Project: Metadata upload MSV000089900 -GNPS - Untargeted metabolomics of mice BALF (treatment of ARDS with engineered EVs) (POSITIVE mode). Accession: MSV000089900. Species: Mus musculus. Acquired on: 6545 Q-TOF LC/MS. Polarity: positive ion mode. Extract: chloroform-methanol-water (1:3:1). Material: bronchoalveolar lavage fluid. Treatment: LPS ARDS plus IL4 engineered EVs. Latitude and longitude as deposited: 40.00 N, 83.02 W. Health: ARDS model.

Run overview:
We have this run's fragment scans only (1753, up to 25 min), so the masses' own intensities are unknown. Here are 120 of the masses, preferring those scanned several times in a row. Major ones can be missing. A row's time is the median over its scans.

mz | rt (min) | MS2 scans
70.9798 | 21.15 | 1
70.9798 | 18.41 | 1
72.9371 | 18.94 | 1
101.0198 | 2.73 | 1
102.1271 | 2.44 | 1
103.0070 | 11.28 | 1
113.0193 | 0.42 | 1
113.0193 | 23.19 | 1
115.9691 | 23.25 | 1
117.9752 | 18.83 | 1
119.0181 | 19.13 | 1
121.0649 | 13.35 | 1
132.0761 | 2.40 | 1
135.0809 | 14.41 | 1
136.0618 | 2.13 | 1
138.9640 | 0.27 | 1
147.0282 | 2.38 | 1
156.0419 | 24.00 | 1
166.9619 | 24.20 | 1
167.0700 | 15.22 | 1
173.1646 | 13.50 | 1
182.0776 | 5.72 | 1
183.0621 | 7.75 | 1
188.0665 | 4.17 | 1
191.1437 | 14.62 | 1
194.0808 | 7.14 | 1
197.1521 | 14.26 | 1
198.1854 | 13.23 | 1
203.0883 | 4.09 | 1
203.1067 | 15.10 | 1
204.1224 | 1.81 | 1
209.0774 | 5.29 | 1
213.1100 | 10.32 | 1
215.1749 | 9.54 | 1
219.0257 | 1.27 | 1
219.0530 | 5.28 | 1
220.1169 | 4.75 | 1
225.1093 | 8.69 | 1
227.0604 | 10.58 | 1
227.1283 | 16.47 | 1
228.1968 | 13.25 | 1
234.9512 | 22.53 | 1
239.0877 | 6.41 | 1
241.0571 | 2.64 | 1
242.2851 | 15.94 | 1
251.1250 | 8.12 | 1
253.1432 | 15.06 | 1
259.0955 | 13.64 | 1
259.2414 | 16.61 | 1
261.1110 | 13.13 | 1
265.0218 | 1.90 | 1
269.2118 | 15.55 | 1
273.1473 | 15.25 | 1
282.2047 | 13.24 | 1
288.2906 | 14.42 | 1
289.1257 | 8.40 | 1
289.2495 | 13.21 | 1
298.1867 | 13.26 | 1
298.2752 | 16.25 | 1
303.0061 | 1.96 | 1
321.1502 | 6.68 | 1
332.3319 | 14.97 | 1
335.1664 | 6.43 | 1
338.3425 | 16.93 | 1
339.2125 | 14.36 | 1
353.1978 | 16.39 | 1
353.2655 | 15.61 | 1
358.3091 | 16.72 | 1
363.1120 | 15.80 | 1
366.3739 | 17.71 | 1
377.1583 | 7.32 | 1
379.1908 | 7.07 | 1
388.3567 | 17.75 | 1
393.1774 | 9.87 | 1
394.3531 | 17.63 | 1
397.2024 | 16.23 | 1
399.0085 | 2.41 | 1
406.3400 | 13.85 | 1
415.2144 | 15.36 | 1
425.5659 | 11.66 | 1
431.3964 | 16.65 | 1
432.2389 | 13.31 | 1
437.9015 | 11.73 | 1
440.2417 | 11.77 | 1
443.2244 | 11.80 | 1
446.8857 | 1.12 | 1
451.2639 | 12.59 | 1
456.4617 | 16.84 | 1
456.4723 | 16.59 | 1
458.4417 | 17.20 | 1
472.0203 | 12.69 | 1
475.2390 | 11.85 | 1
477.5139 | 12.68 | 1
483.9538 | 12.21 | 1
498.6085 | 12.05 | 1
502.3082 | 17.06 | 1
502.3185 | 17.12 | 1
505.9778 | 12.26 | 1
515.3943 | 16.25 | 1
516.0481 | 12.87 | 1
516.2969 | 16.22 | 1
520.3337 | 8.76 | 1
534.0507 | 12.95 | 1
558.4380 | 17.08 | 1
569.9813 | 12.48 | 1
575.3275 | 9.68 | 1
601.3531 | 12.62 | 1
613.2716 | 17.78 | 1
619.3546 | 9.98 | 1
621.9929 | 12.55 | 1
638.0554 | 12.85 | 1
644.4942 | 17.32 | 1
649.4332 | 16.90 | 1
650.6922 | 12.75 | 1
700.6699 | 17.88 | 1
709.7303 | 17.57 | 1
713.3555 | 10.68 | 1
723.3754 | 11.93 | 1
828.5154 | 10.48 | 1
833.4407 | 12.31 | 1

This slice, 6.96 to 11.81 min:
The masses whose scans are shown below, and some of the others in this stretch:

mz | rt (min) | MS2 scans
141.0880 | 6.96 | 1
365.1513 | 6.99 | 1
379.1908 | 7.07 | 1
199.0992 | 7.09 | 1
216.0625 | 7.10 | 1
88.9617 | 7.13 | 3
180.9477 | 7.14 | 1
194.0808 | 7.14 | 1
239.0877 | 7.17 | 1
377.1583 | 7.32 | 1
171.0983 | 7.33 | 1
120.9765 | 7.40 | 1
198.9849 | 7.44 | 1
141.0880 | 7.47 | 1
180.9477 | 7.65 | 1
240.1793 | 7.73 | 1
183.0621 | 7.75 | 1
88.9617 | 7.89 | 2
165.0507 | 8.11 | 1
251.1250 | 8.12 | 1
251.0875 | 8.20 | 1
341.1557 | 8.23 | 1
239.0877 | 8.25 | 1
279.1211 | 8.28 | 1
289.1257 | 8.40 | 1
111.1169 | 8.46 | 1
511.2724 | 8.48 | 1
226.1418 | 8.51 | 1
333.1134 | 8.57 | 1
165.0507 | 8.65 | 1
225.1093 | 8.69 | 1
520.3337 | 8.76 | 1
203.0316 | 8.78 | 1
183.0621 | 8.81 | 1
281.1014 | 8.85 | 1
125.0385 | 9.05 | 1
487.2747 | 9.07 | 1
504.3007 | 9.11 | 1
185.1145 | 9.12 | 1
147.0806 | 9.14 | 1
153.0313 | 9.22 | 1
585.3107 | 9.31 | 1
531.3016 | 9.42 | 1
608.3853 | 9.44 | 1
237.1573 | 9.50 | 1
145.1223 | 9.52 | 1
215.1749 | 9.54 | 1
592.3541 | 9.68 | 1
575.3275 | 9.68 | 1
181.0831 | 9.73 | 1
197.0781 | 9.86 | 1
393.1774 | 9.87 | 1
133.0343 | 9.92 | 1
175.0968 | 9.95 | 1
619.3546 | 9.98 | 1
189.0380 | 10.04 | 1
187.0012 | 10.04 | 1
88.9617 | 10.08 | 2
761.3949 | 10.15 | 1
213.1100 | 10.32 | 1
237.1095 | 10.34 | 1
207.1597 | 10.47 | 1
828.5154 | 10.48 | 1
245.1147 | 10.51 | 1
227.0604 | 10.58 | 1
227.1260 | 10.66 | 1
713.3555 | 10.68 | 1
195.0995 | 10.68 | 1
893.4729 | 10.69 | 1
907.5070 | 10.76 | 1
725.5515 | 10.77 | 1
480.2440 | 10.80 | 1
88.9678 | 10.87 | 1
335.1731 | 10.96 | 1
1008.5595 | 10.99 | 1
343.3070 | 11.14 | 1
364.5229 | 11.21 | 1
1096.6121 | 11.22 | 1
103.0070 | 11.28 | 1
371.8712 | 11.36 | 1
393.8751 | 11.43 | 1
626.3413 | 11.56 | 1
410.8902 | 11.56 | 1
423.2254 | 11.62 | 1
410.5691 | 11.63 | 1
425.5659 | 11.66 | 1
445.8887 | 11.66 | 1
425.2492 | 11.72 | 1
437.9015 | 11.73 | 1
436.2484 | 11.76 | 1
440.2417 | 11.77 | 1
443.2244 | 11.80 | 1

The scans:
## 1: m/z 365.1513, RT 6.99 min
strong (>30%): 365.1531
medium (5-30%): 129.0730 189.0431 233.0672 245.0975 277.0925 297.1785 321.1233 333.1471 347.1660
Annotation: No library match. Ranked ion formulas (unconfirmed): C18H25N2O4S+, score 0.12.

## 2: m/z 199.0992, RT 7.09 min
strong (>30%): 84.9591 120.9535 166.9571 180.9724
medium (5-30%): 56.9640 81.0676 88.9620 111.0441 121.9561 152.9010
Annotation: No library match. Formula: undetermined.

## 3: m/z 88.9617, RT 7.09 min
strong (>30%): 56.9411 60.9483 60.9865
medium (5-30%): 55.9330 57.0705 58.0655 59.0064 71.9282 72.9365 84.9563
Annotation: Reads as inorganic or metal-containing ion. Confidence 0.80.

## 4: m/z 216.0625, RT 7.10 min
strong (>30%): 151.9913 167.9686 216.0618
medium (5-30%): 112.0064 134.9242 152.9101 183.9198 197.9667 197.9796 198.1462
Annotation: The ion is C10H11NNaO3+. Another ion of the same compound would help confirm this. Much of the strong signal is not assigned to this ion.

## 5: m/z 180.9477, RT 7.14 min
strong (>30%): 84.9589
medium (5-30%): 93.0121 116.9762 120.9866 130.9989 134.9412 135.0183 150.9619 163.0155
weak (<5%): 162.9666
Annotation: Reads as inorganic or metal-containing ion. Confidence 0.80.

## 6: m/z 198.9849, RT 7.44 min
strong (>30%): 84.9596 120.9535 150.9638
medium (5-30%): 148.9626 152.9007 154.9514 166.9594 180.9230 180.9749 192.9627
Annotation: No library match. Formula: undetermined. Neutral losses: H2O to 180.9749, CH4O to 166.9594.

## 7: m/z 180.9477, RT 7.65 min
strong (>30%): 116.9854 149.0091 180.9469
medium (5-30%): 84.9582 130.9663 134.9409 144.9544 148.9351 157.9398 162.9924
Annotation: Reads as inorganic or metal-containing ion. Confidence 0.80.

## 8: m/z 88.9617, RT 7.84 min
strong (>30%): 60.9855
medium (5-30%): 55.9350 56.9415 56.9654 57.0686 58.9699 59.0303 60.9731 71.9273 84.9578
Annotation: Reads as inorganic or metal-containing ion. Confidence 0.80.

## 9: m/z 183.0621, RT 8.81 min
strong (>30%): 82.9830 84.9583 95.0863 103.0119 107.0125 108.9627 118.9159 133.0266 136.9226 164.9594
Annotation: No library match. Formula: undetermined.

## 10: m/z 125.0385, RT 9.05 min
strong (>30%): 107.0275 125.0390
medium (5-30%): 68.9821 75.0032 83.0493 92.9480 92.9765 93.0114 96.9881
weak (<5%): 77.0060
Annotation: Probably not a sample metabolite as such: aluminium adduct ion, AlC2H10O4+. Confidence 0.79.

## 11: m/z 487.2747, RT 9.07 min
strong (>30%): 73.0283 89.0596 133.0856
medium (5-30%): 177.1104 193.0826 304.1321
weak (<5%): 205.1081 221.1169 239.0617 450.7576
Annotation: Ion formula probably C21H43O12+. Another ion of the same compound would help confirm this. Confidence 0.89.
Peak formulas, by exact mass:
- 73.0283 = C3H5O2+
- 89.0596 = C4H9O2+
- 133.0856 = C6H13O3+
- 177.1104 = C8H17O4+
- 205.1081 = C9H17O5+
- 221.1169 = C13H17O3+

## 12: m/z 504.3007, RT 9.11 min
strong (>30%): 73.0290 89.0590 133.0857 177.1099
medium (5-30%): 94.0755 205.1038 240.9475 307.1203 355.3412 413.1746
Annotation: Ion C21H46NO12+, likely [M+NH4]+ of C21H42O12; structure open. Confidence 0.87. Class: Carboxylic acids and derivatives. A better scan would help confirm this.
Peak formulas, by exact mass:
- 73.0290 = C3H5O2+
- 89.0590 = C4H9O2+
- 133.0857 = C6H13O3+
- 177.1099 = C8H17O4+

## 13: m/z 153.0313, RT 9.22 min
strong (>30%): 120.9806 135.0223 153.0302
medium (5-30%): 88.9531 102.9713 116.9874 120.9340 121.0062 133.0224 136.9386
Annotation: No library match. Formula: undetermined. Neutral losses: CH4O to 121.0062.

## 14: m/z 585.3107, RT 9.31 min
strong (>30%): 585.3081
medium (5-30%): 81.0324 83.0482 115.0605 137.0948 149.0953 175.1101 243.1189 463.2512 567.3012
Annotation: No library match. Ranked ion formulas (unconfirmed): C32H45N2O8+, score 0.11. Neutral losses: H2O to 567.3012.

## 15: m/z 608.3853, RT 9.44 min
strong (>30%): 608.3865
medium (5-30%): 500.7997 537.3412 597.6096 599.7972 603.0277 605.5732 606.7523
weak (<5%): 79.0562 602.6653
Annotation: Ion formula probably C26H58NO14+. A better scan would help confirm this.

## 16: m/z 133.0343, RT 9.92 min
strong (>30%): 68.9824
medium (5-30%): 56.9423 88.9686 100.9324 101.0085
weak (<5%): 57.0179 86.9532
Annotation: Probably not a sample metabolite as such: magnesium adduct ion, MgC3H9O4+. Confidence 0.74.

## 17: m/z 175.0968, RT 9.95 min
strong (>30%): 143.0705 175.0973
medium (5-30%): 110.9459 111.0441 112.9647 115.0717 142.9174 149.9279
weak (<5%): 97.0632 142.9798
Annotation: Ion C8H15O4+, likely [M+H]+ of C8H14O4; structure open. A better scan would help confirm this. Confidence 0.75.
Peak formulas, by exact mass:
- 97.0632 = C6H9O+ (loss of C2H6O3)
- 111.0441 = C6H7O2+
- 143.0705 = C7H11O3+ (loss of CH4O)
- 175.0973 = C8H15O4+ precursor
Structure candidates for C8H14O4 [M+H]+, most likely first:
- Dimethyl adipate, COC(=O)CCCCC(=O)OC 20%
- 1,4-dimethoxybut-2-en-1-yl acetate, COCC=CC(OC)OC(C)=O 14%
- 5,6-dimethoxy-2-methyloxan-3-one, COC1CC(=O)C(C)OC1OC 4%
- Arlasolve DMI, COC1COC2C(OC)COC12 4%
- not listed 58%

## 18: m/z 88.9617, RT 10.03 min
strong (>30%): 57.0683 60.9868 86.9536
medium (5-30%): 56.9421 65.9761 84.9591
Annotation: Reads as inorganic or metal-containing ion. Confidence 0.80.

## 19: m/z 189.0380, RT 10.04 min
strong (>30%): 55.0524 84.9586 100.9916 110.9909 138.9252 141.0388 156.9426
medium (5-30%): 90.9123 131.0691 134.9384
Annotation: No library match. Formula: undetermined. Neutral losses: C6H6 to 110.9909.

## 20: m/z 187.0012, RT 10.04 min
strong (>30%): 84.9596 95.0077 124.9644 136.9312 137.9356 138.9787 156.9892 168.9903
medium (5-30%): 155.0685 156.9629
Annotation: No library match. Formula: undetermined. Neutral losses: H2O to 168.9903.

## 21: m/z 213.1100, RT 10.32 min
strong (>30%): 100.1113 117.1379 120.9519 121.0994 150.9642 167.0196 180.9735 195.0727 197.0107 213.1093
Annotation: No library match. Formula: undetermined.

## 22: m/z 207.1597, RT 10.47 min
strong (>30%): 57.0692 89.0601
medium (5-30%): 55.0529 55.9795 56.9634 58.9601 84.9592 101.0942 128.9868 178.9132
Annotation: Likely Triethylene glycol monobutyl ether, CCCCOCCOCCOCCO (C10H22O4, [M+H]+). Confidence 0.87. Class: Organooxygen compounds.
Peak formulas, by exact mass:
- 55.0529 = C4H7+
- 57.0692 = C4H9+ from *CCCC
- 89.0601 = C4H9O2+ from *CCOCCO
- 101.0942 = C6H13O+ from *CCOCCCC
Structure candidates for C10H22O4 [M+H]+, most likely first:
- Triethylene glycol monobutyl ether, CCCCOCCOCCOCCO 87%
- not listed 13%

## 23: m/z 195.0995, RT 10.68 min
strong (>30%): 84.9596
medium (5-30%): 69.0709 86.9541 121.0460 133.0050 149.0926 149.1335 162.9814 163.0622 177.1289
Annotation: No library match. Formula: undetermined.

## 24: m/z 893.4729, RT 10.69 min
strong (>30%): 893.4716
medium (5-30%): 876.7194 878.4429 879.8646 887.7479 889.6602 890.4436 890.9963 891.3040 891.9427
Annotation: Ion formula probably C38H78KO20+. Another ion of the same compound would help confirm this.

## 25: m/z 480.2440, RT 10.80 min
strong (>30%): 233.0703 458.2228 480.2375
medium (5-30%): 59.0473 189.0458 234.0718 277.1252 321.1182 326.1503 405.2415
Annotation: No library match. Formula: undetermined.

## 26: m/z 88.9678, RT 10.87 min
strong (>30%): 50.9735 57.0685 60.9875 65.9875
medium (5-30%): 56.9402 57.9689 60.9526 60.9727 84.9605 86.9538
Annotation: Reads as inorganic or metal-containing ion. Confidence 0.80.

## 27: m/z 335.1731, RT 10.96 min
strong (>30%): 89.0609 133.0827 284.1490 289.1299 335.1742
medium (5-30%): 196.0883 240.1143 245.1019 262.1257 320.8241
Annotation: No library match. Formula: undetermined. Neutral losses: C2H6O to 289.1299.

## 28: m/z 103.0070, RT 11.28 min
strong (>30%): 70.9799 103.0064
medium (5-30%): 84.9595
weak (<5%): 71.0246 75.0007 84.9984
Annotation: Reads as inorganic or metal-containing ion. Confidence 0.80.

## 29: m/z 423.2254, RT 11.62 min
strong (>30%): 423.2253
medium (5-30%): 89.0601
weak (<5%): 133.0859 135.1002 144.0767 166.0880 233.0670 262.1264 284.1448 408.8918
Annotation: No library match. Formula: undetermined.

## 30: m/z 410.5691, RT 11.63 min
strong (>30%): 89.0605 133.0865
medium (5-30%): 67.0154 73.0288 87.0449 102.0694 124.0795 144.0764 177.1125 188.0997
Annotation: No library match. Formula: undetermined.

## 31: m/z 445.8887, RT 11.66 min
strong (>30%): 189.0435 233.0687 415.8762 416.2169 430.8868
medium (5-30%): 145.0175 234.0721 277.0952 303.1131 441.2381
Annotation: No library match. Formula: undetermined. Neutral losses: CH2O to 415.8762.

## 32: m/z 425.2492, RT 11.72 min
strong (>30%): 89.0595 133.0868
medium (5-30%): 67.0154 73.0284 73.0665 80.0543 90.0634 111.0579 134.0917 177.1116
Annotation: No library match. Formula: undetermined.

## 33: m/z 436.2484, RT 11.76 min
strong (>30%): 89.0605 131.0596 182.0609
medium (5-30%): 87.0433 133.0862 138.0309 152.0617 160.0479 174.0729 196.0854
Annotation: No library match. Formula: undetermined.

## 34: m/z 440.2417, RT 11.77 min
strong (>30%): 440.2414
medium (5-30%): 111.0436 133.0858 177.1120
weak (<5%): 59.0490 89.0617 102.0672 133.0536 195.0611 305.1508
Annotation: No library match. Formula: undetermined.

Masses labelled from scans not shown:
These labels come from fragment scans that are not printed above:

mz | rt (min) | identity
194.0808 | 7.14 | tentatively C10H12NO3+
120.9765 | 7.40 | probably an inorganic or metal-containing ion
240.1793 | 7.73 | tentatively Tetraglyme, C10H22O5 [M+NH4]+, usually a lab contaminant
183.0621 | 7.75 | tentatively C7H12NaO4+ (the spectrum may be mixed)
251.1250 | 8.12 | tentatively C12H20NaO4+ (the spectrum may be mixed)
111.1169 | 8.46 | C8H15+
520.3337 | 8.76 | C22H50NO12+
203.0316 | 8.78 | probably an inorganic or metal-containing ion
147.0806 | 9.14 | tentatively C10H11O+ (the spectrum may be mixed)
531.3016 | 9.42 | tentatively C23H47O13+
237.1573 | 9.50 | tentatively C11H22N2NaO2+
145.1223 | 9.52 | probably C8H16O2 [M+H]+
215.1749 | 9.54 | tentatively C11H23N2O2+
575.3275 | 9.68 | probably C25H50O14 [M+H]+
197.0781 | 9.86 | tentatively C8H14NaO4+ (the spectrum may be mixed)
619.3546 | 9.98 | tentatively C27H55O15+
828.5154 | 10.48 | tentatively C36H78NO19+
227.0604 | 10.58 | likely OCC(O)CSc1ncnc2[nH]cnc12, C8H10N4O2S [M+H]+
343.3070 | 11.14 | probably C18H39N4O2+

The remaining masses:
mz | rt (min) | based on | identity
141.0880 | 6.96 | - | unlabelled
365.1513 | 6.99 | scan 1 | unlabelled
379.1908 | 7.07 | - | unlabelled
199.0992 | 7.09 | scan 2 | unlabelled
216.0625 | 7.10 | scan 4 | probably C10H11NNaO3+ (the spectrum may be mixed)
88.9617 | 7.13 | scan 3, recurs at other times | probably an inorganic or metal-containing ion (perhaps background, or a peak's tail)
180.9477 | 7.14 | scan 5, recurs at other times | probably an inorganic or metal-containing ion (perhaps background, or a peak's tail)
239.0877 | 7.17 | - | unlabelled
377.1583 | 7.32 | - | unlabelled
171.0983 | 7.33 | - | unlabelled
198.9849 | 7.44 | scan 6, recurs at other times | unlabelled (perhaps background, or a peak's tail)
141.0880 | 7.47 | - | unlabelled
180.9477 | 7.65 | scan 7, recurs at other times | probably an inorganic or metal-containing ion (perhaps background, or a peak's tail)
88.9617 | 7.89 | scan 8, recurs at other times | probably an inorganic or metal-containing ion (perhaps background, or a peak's tail)
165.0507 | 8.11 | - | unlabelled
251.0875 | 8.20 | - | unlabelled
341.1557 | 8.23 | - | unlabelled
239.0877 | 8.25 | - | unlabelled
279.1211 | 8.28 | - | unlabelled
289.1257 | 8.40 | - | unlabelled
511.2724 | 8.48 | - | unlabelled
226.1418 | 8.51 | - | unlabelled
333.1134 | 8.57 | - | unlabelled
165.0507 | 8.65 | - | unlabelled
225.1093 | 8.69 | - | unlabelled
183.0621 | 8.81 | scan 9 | unlabelled
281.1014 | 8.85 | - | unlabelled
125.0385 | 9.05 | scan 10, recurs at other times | probably an aluminium adduct ion (perhaps background, or a peak's tail)
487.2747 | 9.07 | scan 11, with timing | probably [M+H]+ of the molecule that gives 504.3007 (C21H42O12)
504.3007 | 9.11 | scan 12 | probably C21H42O12 [M+NH4]+
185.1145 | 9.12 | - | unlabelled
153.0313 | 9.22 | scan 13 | unlabelled
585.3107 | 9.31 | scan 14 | unlabelled
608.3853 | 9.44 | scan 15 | tentatively C26H58NO14+
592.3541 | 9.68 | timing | probably [M+NH4]+ of the molecule that gives 575.3275 (C25H50O14)
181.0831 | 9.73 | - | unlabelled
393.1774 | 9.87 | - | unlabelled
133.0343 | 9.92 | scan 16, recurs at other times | probably a magnesium adduct ion (perhaps background, or a peak's tail)
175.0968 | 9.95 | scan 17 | probably C8H14O4 [M+H]+
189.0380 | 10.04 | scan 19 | unlabelled
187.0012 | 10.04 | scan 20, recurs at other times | unlabelled (perhaps background, or a peak's tail)
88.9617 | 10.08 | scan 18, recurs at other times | probably an inorganic or metal-containing ion (perhaps background, or a peak's tail)
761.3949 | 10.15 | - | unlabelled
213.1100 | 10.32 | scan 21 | unlabelled
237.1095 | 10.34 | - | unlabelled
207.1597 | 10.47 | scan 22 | likely Triethylene glycol monobutyl ether, C10H22O4 [M+H]+, usually a lab contaminant
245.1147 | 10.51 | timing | probably [M+K]+ of the molecule that gives 207.1597 (likely Triethylene glycol monobutyl ether), usually a lab contaminant
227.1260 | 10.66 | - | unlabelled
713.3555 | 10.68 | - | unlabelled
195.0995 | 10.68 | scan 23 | unlabelled
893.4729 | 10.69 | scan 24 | tentatively C38H78KO20+
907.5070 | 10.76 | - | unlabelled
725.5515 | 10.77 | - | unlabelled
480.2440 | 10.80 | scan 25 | unlabelled
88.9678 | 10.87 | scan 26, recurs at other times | probably an inorganic or metal-containing ion (perhaps background, or a peak's tail)
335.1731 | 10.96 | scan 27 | unlabelled
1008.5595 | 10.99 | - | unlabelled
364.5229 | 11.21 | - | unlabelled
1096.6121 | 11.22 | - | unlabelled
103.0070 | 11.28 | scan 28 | probably an inorganic or metal-containing ion
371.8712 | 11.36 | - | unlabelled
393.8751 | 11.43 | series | probably an ethoxylated polymer, one of a series 44.026 Da apart in neutral mass
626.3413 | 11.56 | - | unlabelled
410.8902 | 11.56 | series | probably an ethoxylated polymer, one of a series 44.026 Da apart in neutral mass
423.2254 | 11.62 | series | probably an ethoxylated polymer, one of a series 44.026 Da apart in neutral mass
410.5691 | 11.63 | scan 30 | unlabelled
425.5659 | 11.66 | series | probably an ethoxylated polymer, one of a series 44.026 Da apart in neutral mass
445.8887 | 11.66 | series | probably an ethoxylated polymer, one of a series 44.026 Da apart in neutral mass
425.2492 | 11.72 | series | probably an ethoxylated polymer, one of a series 44.026 Da apart in neutral mass
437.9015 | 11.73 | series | probably an ethoxylated polymer, one of a series 44.026 Da apart in neutral mass
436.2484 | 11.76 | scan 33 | unlabelled
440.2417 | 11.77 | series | probably an ethoxylated polymer, one of a series 44.026 Da apart in neutral mass
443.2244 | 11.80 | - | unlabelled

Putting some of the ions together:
- At 9.11 min, 2 masses probably come from one molecule, C21H42O12: 504.3007 [M+NH4]+ and 487.2747 [M+H]+.
- At 9.68 min, 2 masses probably come from one molecule, C25H50O14: 575.3275 [M+H]+ and 592.3541 [M+NH4]+.
- At 10.47 min, 2 masses probably come from one molecule, likely Triethylene glycol monobutyl ether (C10H22O4), usually a lab contaminant: 207.1597 [M+H]+ and 245.1147 [M+K]+.